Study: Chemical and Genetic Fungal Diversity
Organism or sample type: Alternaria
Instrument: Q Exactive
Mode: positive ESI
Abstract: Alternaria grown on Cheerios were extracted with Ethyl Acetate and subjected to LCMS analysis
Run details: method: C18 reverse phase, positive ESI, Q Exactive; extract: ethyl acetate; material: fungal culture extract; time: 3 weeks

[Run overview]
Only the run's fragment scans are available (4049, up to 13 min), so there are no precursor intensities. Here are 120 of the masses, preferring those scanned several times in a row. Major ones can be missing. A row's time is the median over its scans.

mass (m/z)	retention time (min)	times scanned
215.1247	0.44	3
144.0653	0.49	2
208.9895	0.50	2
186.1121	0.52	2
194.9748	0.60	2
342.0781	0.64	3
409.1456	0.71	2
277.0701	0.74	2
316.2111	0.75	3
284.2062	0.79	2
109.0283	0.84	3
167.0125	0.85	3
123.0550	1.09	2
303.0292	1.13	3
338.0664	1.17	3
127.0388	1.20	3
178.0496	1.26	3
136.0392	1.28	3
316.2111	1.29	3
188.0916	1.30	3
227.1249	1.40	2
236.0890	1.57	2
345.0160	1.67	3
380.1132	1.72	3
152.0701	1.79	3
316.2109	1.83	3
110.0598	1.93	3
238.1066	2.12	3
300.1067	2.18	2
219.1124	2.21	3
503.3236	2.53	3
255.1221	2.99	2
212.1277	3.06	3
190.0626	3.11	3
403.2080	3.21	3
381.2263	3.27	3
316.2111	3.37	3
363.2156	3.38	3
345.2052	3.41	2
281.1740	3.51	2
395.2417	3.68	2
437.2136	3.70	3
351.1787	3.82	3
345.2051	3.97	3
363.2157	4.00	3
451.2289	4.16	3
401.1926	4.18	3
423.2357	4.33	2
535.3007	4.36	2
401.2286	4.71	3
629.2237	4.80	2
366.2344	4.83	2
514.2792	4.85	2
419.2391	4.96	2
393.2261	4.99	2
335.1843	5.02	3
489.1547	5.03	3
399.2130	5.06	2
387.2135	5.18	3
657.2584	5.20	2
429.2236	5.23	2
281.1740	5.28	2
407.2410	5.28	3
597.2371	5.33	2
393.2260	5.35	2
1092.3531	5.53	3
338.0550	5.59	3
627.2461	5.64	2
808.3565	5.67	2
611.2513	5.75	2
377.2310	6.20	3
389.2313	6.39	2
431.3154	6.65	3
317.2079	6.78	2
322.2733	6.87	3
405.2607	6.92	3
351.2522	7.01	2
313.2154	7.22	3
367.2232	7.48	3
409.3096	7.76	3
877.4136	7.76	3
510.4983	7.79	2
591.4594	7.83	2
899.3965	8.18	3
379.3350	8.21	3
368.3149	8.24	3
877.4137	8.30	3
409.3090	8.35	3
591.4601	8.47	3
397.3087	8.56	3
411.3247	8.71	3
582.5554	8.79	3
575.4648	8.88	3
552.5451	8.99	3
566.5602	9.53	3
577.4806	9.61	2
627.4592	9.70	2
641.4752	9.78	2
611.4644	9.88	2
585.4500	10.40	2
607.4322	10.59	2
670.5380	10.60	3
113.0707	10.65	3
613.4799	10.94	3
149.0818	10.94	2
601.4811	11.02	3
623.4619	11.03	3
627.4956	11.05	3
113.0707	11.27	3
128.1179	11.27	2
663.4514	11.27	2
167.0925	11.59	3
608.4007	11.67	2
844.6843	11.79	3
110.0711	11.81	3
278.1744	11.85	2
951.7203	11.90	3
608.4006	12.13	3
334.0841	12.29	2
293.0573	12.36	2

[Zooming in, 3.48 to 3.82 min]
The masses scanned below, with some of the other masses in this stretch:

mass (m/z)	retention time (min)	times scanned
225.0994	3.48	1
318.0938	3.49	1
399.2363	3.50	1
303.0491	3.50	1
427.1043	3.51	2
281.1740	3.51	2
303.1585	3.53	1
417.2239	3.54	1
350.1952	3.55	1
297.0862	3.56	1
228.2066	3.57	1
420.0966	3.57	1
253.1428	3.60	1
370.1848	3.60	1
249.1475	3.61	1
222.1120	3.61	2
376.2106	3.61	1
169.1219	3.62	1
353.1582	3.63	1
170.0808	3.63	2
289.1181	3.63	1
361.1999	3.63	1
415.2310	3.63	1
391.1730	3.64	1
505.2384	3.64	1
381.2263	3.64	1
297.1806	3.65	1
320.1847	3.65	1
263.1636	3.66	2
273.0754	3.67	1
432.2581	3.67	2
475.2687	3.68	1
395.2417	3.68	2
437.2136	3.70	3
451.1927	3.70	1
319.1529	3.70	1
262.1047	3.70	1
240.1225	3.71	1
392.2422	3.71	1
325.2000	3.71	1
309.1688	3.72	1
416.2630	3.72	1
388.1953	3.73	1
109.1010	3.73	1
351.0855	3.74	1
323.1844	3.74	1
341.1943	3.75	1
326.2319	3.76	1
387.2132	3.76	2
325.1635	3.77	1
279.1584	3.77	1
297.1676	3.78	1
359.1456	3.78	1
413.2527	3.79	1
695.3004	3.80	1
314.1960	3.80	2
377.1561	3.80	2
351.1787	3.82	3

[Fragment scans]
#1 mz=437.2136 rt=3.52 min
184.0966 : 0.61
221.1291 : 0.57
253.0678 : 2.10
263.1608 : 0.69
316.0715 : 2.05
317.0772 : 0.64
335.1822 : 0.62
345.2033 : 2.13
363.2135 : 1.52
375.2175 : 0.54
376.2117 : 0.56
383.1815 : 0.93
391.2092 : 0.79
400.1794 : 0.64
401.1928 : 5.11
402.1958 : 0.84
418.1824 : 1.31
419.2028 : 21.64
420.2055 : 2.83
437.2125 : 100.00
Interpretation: C21H34NaO8+; most likely C21H34O8 as [M+Na]+. No structure assigned.
Assigned peaks: m/z 253.0678 C10H14NaO6+; m/z 345.2033 C19H30NaO4+ (C2H4O4 lost); m/z 363.2135 C19H32NaO5+ (C2H2O3 lost); m/z 419.2028 C21H32NaO7+ (H2O lost); m/z 437.2125 C21H34NaO8+ (precursor)

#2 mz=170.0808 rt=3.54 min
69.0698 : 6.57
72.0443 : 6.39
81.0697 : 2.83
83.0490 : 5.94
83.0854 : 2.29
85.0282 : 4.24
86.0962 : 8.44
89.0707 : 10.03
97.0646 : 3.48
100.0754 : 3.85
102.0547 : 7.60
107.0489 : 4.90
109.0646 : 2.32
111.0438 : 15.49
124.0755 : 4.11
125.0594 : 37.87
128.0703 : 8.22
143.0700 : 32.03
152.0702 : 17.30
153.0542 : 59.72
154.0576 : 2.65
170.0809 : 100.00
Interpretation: Ion formula C8H12NO3+; adduct and structure open.
Assigned peaks: m/z 69.0698 C5H9+; m/z 72.0443 C3H6NO+ (C5H6O2 lost); m/z 81.0697 C6H9+ (C2H3NO3 lost); m/z 83.0490 C5H7O+ (C3H5NO2 lost); m/z 85.0282 C4H5O2+ (C4H7NO lost); m/z 86.0962 C5H12N+ (C3O3 lost); m/z 97.0646 C6H9O+ (C2H3NO2 lost); m/z 100.0754 C5H10NO+ (C3H2O2 lost); m/z 102.0547 C4H8NO2+ (C4H4O lost); m/z 107.0489 C7H7O+ (CH5NO2 lost); m/z 111.0438 C6H7O2+ (C2H5NO lost); m/z 124.0755 C7H10NO+ (CH2O2 lost); m/z 125.0594 C7H9O2+ (CH3NO lost); m/z 128.0703 C6H10NO2+ (C2H2O lost); m/z 143.0700 C7H11O3+ (HCN lost); m/z 152.0702 C8H10NO2+ (H2O lost); m/z 153.0542 C8H9O3+ (NH3 lost); m/z 170.0809 C8H12NO3+ (precursor)

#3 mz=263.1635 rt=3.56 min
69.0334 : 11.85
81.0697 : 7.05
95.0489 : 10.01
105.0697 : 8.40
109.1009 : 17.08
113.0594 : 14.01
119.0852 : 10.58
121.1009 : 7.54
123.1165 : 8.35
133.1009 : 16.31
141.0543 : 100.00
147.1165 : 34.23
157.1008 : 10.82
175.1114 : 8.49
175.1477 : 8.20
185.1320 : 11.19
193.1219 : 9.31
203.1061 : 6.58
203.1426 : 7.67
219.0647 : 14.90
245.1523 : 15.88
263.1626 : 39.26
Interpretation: Ion formula C16H23O3+; adduct and structure open.
Assigned peaks: m/z 69.0334 C4H5O+; m/z 81.0697 C6H9+; m/z 95.0489 C6H7O+; m/z 105.0697 C8H9+; m/z 109.1009 C8H13+; m/z 113.0594 C6H9O2+; m/z 119.0852 C9H11+; m/z 123.1165 C9H15+; m/z 133.1009 C10H13+; m/z 141.0543 C7H9O3+; m/z 147.1165 C11H15+; m/z 157.1008 C12H13+; m/z 175.1114 C12H15O+ (C4H8O2 lost); m/z 175.1477 C13H19+ (C3H4O3 lost); m/z 185.1320 C14H17+ (C2H6O3 lost); m/z 193.1219 C12H17O2+ (C4H6O lost); m/z 203.1061 C13H15O2+ (C3H8O lost); m/z 203.1426 C14H19O+ (C2H4O2 lost); m/z 245.1523 C16H21O2+ (H2O lost); m/z 263.1626 C16H23O3+ (precursor)

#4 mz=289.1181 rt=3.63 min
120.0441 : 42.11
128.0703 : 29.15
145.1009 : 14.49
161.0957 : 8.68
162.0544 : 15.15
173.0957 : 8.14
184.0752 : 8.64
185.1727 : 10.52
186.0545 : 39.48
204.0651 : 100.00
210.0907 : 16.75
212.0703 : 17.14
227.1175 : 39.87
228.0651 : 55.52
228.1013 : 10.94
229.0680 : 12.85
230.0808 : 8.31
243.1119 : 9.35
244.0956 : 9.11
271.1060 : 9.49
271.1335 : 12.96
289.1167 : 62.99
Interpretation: Tentative composition C15H17N2O4+.
Assigned peaks: m/z 120.0441 C7H6NO+; m/z 128.0703 C6H10NO2+; m/z 145.1009 C11H13+; m/z 161.0957 C11H13O+; m/z 162.0544 C9H8NO2+; m/z 173.0957 C12H13O+; m/z 184.0752 C12H10NO+; m/z 186.0545 C11H8NO2+; m/z 204.0651 C11H10NO3+ (C4H7NO lost); m/z 210.0907 C14H12NO+ (CH5NO3 lost); m/z 212.0703 C13H10NO2+ (C2H7NO2 lost); m/z 227.1175 C14H15N2O+ (CH2O3 lost); m/z 228.0651 C13H10NO3+ (C2H7NO lost); m/z 228.1013 C14H14NO2+ (CH3NO2 lost); m/z 230.0808 C13H12NO3+ (C2H5NO lost); m/z 243.1119 C14H15N2O2+ (CH2O2 lost); m/z 244.0956 C14H14NO3+ (CH3NO lost); m/z 289.1167 C15H17N2O4+ (precursor)

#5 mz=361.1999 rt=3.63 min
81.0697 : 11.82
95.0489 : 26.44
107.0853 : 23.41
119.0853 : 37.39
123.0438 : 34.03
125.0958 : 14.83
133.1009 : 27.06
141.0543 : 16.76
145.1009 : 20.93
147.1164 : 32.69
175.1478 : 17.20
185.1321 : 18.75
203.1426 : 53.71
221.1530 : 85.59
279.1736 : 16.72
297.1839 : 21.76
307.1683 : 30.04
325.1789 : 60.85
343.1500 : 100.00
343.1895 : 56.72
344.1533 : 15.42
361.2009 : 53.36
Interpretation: C21H29O5+; most likely C21H28O5 as [M+H]+. No structure assigned.
Assigned peaks: m/z 81.0697 C6H9+; m/z 95.0489 C6H7O+; m/z 107.0853 C8H11+; m/z 119.0853 C9H11+; m/z 123.0438 C7H7O2+; m/z 125.0958 C8H13O+; m/z 133.1009 C10H13+; m/z 141.0543 C7H9O3+; m/z 145.1009 C11H13+; m/z 147.1164 C11H15+; m/z 175.1478 C13H19+; m/z 185.1321 C14H17+; m/z 203.1426 C14H19O+; m/z 221.1530 C14H21O2+; m/z 279.1736 C20H23O+; m/z 297.1839 C20H25O2+ (CH2O2 + H2O lost); m/z 307.1683 C21H23O2+ (3 H2O lost); m/z 325.1789 C21H25O3+ (2 H2O lost); m/z 343.1895 C21H27O4+ (H2O lost); m/z 361.2009 C21H29O5+ (precursor)

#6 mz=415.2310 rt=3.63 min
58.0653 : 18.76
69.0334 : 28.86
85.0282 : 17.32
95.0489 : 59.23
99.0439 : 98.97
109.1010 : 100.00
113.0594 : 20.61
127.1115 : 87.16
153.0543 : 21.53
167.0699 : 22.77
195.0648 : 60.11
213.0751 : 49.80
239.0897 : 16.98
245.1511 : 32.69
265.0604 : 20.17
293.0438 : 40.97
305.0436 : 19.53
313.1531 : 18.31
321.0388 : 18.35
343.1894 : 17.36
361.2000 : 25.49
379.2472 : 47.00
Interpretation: Tentative composition C21H35O8+.
Assigned peaks: m/z 69.0334 C4H5O+; m/z 85.0282 C4H5O2+; m/z 95.0489 C6H7O+; m/z 99.0439 C5H7O2+; m/z 109.1010 C8H13+; m/z 113.0594 C6H9O2+; m/z 127.1115 C8H15O+; m/z 153.0543 C8H9O3+; m/z 167.0699 C9H11O3+; m/z 195.0648 C10H11O4+; m/z 213.0751 C10H13O5+; m/z 343.1894 C21H27O4+; m/z 361.2000 C21H29O5+ (3 H2O lost)

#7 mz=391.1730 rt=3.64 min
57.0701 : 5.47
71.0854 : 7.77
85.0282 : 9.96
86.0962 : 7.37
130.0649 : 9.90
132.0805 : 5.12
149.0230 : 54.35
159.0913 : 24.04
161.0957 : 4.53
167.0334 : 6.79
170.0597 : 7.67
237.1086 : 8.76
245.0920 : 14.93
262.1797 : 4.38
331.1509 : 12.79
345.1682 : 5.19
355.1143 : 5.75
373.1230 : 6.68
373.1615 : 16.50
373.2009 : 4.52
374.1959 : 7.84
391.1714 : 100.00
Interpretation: Losses from the precursor: H2O to 373.1615. Low-mass fragments fit 159.0913 C10H11N2+, 132.0805 C9H10N+, 130.0649 C9H8N+, 86.0962 C5H12N+, 85.0282 C4H5O2+, 71.0854 C5H11+, 57.0701 C4H9+. Often a marker: 159.0913 (tryptophan immonium), 130.0649 (indole methylene); isomers are possible. Formula candidates: C20H24N4NaO3+ 0.09. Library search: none.

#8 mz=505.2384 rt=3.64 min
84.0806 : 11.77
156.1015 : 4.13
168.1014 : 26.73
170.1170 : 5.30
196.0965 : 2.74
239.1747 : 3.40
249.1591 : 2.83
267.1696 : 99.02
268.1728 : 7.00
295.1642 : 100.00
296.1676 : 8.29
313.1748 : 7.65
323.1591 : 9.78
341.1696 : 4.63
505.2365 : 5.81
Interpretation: Formula candidates: C22H37N2O11+ 0.74; C23H41N2O6S2+ 0.23. Top candidate: [M+H]+ of C22H36N2O11. Under C22H37N2O11+: assigned product ions: 341.1696 C16H25N2O6+, 323.1591 C16H23N2O5+, 313.1748 C15H25N2O5+, 295.1642 C15H23N2O4+, 267.1696 C14H23N2O3+, 170.1170 C9H16NO2+, 168.1014 C9H14NO2+, 156.1015 C8H14NO2+, 84.0806 C5H10N+. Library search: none.

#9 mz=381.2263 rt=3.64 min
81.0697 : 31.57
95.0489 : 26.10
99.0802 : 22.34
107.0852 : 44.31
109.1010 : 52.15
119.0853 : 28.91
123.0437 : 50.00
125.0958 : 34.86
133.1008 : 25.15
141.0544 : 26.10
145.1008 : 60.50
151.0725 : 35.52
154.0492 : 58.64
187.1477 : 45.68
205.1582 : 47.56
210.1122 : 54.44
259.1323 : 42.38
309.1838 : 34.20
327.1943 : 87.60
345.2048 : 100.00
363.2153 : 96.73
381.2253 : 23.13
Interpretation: Ion formula C21H33O6+; adduct and structure open. Class: Prenol lipids.
Assigned peaks: m/z 81.0697 C6H9+; m/z 95.0489 C6H7O+; m/z 99.0802 C6H11O+; m/z 107.0852 C8H11+; m/z 109.1010 C8H13+; m/z 119.0853 C9H11+; m/z 123.0437 C7H7O2+; m/z 125.0958 C8H13O+; m/z 133.1008 C10H13+; m/z 141.0544 C7H9O3+; m/z 145.1008 C11H13+; m/z 187.1477 C14H19+; m/z 205.1582 C14H21O+; m/z 309.1838 C21H25O2+; m/z 327.1943 C21H27O3+ (3 H2O lost); m/z 345.2048 C21H29O4+ (2 H2O lost); m/z 363.2153 C21H31O5+ (H2O lost); m/z 381.2253 C21H33O6+ (precursor)

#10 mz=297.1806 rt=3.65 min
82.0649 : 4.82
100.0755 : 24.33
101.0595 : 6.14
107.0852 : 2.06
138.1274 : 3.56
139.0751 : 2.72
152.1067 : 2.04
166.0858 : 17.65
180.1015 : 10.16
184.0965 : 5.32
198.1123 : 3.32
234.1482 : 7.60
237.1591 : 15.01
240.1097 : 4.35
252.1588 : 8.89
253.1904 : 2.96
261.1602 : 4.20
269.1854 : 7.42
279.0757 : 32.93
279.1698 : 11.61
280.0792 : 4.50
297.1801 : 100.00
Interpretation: Losses from the precursor: H2O to 279.1698, CO to 269.1854, CH3NO to 252.1588, C2H4O2 to 237.1591. Low-mass fragments fit 152.1067 C9H14NO+, 139.0751 C8H11O2+, 138.1274 C9H16N+, 107.0852 C8H11+, 101.0595 C5H9O2+, 100.0755 C5H10NO+, 82.0649 C5H8N+. Formula: undetermined. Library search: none.

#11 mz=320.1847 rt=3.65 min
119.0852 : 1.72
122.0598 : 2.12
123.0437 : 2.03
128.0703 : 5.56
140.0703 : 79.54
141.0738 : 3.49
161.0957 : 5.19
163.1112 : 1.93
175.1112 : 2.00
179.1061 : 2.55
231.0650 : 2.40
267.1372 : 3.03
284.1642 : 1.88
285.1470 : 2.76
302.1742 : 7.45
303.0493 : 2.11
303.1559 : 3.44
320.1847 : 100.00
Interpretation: Ion formula C18H26NO4+; adduct and structure open.
Assigned peaks: m/z 128.0703 C6H10NO2+; m/z 140.0703 C7H10NO2+; m/z 161.0957 C11H13O+; m/z 302.1742 C18H24NO3+ (H2O lost); m/z 320.1847 C18H26NO4+ (precursor)

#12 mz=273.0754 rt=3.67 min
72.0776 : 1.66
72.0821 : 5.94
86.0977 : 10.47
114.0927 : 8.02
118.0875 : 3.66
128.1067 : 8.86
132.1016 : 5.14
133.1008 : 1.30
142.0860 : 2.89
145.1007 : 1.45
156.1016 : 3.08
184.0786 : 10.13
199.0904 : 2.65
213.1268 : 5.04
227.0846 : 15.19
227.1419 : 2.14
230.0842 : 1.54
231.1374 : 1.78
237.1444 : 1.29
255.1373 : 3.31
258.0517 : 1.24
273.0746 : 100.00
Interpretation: Low-mass fragments fit 156.1016 C8H14NO2+, 142.0860 C7H12NO2+, 132.1016 C6H14NO2+, 128.1067 C7H14NO+. Formula: undetermined. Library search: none.

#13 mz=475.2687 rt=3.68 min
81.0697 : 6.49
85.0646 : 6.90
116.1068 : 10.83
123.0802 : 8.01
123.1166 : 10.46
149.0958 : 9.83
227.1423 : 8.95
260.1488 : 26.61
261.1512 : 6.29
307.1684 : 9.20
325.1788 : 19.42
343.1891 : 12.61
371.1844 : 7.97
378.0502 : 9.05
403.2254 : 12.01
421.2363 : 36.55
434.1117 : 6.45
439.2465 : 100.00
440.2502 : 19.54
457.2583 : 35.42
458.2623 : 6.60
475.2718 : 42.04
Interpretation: Tentative composition C27H39O7+.
Assigned peaks: m/z 81.0697 C6H9+; m/z 85.0646 C5H9O+; m/z 123.0802 C8H11O+; m/z 123.1166 C9H15+; m/z 149.0958 C10H13O+; m/z 227.1423 C16H19O+; m/z 325.1788 C21H25O3+; m/z 343.1891 C21H27O4+; m/z 371.1844 C22H27O5+; m/z 403.2254 C27H31O3+; m/z 421.2363 C27H33O4+ (3 H2O lost); m/z 439.2465 C27H35O5+ (2 H2O lost); m/z 457.2583 C27H37O6+ (H2O lost); m/z 475.2718 C27H39O7+ (precursor)

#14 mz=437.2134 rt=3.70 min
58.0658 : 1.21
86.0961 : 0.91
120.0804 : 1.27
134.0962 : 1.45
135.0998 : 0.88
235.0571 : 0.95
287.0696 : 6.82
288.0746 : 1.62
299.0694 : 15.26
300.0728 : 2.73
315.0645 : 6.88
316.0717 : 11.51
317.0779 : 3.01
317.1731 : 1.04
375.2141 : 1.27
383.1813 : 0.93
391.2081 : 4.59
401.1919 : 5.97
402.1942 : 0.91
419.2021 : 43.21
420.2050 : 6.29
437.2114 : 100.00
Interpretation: Tentative composition C21H34NaO8+. Another ion of the same compound would help confirm this.
Assigned peaks: m/z 391.2081 C20H32NaO6+ (CH2O2 lost); m/z 419.2021 C21H32NaO7+ (H2O lost); m/z 437.2114 C21H34NaO8+ (precursor)

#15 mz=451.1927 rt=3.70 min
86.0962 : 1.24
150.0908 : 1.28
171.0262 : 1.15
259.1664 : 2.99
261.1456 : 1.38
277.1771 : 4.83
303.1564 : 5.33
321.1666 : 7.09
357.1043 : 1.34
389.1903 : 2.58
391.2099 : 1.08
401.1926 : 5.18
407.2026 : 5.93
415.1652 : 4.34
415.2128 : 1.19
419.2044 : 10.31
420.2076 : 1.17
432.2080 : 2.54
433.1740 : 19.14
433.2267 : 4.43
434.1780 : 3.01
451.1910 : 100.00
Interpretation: Tentative composition C21H32NaO9+.

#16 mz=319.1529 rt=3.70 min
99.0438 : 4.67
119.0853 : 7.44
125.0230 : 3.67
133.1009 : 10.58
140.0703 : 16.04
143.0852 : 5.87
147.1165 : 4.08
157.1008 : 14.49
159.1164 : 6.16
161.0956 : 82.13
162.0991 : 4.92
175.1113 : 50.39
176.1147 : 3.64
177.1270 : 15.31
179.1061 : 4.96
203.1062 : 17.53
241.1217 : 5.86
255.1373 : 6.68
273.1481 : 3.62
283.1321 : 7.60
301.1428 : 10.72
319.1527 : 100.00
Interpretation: Ion formula C18H23O5+; adduct and structure open.
Assigned peaks: m/z 99.0438 C5H7O2+; m/z 119.0853 C9H11+; m/z 125.0230 C6H5O3+; m/z 133.1009 C10H13+; m/z 143.0852 C11H11+; m/z 147.1165 C11H15+; m/z 157.1008 C12H13+; m/z 159.1164 C12H15+; m/z 161.0956 C11H13O+; m/z 175.1113 C12H15O+; m/z 177.1270 C12H17O+; m/z 179.1061 C11H15O2+; m/z 203.1062 C13H15O2+; m/z 241.1217 C16H17O2+ (C2H6O3 lost); m/z 255.1373 C17H19O2+ (CH2O2 + H2O lost); m/z 273.1481 C17H21O3+ (CH2O2 lost); m/z 283.1321 C18H19O3+ (2 H2O lost); m/z 301.1428 C18H21O4+ (H2O lost); m/z 319.1527 C18H23O5+ (precursor)

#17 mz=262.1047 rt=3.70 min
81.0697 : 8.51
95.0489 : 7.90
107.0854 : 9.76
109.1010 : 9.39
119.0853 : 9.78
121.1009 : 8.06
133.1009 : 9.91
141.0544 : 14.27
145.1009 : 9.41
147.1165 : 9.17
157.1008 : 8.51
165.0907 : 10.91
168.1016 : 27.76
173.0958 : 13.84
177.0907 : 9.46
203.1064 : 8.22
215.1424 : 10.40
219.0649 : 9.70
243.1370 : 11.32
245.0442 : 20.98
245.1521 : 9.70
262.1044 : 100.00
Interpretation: Tentative composition C12H17NNaO4+. A better scan would help confirm this.
Assigned peaks: m/z 81.0697 C6H9+; m/z 95.0489 C6H7O+; m/z 107.0854 C8H11+; m/z 109.1010 C8H13+; m/z 119.0853 C9H11+; m/z 133.1009 C10H13+; m/z 141.0544 C7H9O3+; m/z 145.1009 C11H13+; m/z 147.1165 C11H15+; m/z 165.0907 C10H13O2+ (C2H4NNaO2 lost); m/z 168.1016 C9H14NO2+ (C3H3NaO2 lost); m/z 173.0958 C12H13O+; m/z 177.0907 C11H13O2+ (CH4NNaO2 lost); m/z 262.1044 C12H17NNaO4+ (precursor)
Chance of each structure for C12H17NO4 [M+Na]+: Dihydroisoflavipucine, Cc1cc2c(c(=O)[nH]1)OC(C(O)CC(C)C)O2 0.12; not listed 0.88

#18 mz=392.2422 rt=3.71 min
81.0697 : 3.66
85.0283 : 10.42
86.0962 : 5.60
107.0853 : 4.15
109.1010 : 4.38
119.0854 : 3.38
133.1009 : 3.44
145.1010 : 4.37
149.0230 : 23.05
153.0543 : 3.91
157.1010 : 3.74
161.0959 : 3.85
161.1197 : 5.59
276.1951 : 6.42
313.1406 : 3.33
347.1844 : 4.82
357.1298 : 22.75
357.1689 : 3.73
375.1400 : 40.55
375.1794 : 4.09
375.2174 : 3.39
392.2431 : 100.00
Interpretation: Tentative composition C22H34NO5+.
Assigned peaks: m/z 81.0697 C6H9+; m/z 85.0283 C4H5O2+; m/z 107.0853 C8H11+; m/z 109.1010 C8H13+; m/z 119.0854 C9H11+; m/z 133.1009 C10H13+; m/z 145.1010 C11H13+; m/z 149.0230 C8H5O3+; m/z 153.0543 C8H9O3+; m/z 157.1010 C12H13+; m/z 161.0959 C11H13O+; m/z 161.1197 C11H15N+•; m/z 276.1951 C17H26NO2+; m/z 347.1844 C20H27O5+ (C2H7N lost); m/z 392.2431 C22H34NO5+ (precursor)

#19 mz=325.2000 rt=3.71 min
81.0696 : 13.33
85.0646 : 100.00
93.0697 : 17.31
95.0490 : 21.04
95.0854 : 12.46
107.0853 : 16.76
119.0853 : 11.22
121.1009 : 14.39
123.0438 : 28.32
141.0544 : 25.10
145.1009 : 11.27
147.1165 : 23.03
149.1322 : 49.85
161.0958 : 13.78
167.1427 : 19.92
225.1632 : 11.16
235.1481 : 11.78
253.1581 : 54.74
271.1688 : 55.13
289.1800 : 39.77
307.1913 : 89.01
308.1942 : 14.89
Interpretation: C18H29O5+; most likely C18H28O5 as [M+H]+. No structure assigned.
Assigned peaks: m/z 81.0696 C6H9+; m/z 85.0646 C5H9O+; m/z 93.0697 C7H9+; m/z 95.0490 C6H7O+; m/z 95.0854 C7H11+; m/z 107.0853 C8H11+; m/z 119.0853 C9H11+; m/z 123.0438 C7H7O2+; m/z 141.0544 C7H9O3+; m/z 145.1009 C11H13+; m/z 147.1165 C11H15+; m/z 149.1322 C11H17+; m/z 161.0958 C11H13O+; m/z 167.1427 C11H19O+; m/z 225.1632 C17H21+; m/z 235.1481 C18H19+; m/z 253.1581 C18H21O+; m/z 271.1688 C18H23O2+ (3 H2O lost); m/z 289.1800 C18H25O3+ (2 H2O lost)

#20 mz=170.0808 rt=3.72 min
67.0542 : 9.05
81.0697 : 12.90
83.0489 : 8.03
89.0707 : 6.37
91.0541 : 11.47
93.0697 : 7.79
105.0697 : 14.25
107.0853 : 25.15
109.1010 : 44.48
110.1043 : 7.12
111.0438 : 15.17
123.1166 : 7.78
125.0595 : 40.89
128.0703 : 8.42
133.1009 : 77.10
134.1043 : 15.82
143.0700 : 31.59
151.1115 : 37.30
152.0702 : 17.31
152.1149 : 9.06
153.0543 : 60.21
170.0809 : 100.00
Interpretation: Ion formula C8H12NO3+; adduct and structure open.

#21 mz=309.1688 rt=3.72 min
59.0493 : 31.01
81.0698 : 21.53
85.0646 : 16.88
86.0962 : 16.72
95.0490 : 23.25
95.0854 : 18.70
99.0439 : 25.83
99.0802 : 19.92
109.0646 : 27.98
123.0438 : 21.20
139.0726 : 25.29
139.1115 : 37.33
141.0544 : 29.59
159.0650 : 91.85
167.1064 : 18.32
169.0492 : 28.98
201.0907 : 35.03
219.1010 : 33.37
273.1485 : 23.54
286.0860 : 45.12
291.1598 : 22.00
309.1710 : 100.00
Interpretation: Losses from the precursor: 2 H2O to 273.1485. Low-mass fragments fit 169.0492 C8H9O4+, 167.1064 C10H15O2+, 159.0650 C7H11O4+, 141.0544 C7H9O3+, 139.1115 C9H15O+, 123.0438 C7H7O2+, 109.0646 C7H9O+, 99.0802 C6H11O+, 99.0439 C5H7O2+, 95.0854 C7H11+, 95.0490 C6H7O+, 86.0962 C5H12N+, 85.0646 C5H9O+, 81.0698 C6H9+, 59.0493 C3H7O+. Often a marker: 86.0962 (leucine or isoleucine immonium); isomers are possible. Formula: undetermined. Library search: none.

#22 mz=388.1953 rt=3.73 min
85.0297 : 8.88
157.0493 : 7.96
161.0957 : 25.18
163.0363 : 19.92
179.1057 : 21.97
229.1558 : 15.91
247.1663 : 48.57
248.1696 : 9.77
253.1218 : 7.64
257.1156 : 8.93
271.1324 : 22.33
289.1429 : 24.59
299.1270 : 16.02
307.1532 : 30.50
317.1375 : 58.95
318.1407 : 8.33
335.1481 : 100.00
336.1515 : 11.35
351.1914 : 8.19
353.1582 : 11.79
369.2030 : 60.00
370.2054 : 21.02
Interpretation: C18H30NO8+; most likely C18H26O8 as [M+NH4]+. No structure assigned.
Assigned peaks: m/z 157.0493 C7H9O4+; m/z 161.0957 C11H13O+; m/z 179.1057 C11H15O2+; m/z 253.1218 C17H17O2+; m/z 271.1324 C17H19O3+; m/z 289.1429 C17H21O4+; m/z 299.1270 C18H19O4+; m/z 307.1532 C17H23O5+; m/z 317.1375 C18H21O5+; m/z 335.1481 C18H23O6+ (2 H2O + NH3 lost); m/z 353.1582 C18H25O7+ (H2O + NH3 lost)

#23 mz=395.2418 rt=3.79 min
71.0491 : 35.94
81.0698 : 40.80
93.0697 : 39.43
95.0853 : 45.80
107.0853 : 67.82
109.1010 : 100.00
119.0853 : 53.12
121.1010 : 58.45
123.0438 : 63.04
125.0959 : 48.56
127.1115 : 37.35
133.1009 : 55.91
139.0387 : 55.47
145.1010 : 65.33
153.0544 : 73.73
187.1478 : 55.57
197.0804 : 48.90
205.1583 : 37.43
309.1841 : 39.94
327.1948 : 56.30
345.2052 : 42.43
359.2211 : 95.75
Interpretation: Ion formula C22H35O6+; adduct and structure open. Class: Prenol lipids.
Assigned peaks: m/z 71.0491 C4H7O+; m/z 81.0698 C6H9+; m/z 93.0697 C7H9+; m/z 95.0853 C7H11+; m/z 107.0853 C8H11+; m/z 109.1010 C8H13+; m/z 119.0853 C9H11+; m/z 123.0438 C7H7O2+; m/z 125.0959 C8H13O+; m/z 127.1115 C8H15O+; m/z 133.1009 C10H13+; m/z 139.0387 C7H7O3+; m/z 145.1010 C11H13+; m/z 153.0544 C8H9O3+; m/z 187.1478 C14H19+; m/z 197.0804 C10H13O4+; m/z 205.1583 C14H21O+; m/z 309.1841 C21H25O2+; m/z 327.1948 C21H27O3+; m/z 345.2052 C21H29O4+; m/z 359.2211 C22H31O4+ (2 H2O lost)

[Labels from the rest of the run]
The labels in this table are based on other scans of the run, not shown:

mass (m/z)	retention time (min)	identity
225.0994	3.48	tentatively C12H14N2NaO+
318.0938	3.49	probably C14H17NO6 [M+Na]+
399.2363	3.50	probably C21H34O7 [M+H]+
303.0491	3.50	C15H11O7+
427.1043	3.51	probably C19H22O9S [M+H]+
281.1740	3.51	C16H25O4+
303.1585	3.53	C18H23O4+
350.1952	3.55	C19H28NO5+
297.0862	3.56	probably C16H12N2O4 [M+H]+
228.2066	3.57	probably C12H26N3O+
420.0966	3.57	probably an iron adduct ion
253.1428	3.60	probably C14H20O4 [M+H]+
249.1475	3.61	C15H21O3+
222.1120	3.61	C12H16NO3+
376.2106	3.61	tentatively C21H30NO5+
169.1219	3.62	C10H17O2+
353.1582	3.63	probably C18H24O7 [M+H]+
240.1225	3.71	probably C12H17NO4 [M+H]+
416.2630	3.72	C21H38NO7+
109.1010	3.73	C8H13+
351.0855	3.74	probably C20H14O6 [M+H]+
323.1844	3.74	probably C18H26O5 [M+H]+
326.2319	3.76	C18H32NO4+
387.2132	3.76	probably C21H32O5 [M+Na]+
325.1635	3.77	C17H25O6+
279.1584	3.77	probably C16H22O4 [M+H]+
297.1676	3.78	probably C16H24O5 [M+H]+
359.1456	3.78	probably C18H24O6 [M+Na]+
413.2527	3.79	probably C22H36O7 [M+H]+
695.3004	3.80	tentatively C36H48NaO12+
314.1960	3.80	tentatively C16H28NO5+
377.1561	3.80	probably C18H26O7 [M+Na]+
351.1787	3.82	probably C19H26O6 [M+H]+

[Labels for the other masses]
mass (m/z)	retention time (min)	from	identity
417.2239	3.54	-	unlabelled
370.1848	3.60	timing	probably [M+NH4]+ of the molecule that gives 353.1582 (C18H24O7)
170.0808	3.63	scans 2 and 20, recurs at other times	C8H12NO3+ (perhaps background, or a peak's tail)
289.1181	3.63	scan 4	tentatively C15H17N2O4+
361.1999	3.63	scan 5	probably C21H28O5 [M+H]+
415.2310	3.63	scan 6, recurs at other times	tentatively C21H35O8+ (perhaps background, or a peak's tail)
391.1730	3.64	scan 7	unlabelled
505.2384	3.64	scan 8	unlabelled
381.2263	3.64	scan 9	C21H33O6+
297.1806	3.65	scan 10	unlabelled
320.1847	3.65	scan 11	C18H26NO4+
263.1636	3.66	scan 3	C16H23O3+
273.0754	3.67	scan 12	unlabelled
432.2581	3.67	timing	probably [M+NH4]+ of the molecule that gives 437.2136 (C21H34O8)
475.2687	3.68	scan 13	tentatively C27H39O7+
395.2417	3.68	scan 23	C22H35O6+
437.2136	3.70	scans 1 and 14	probably C21H34O8 [M+Na]+
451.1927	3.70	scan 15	tentatively C21H32NaO9+
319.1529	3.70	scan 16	C18H23O5+
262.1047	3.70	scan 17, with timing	probably [M+Na]+ of the molecule that gives 240.1225 (C12H17NO4)
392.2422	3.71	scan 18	tentatively C22H34NO5+
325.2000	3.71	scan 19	probably C18H28O5 [M+H]+
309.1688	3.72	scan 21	unlabelled
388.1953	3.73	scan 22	probably C18H26O8 [M+NH4]+
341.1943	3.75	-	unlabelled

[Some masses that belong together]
- At 3.63 min, 2 masses probably come from one molecule, C18H24O7: 353.1582 [M+H]+ and 370.1848 [M+NH4]+.
- At 3.70 min, 2 masses probably come from one molecule, C21H34O8: 437.2136 [M+Na]+ and 432.2581 [M+NH4]+.
- At 3.71 min, 2 masses probably come from one molecule, C12H17NO4: 240.1225 [M+H]+ and 262.1047 [M+Na]+.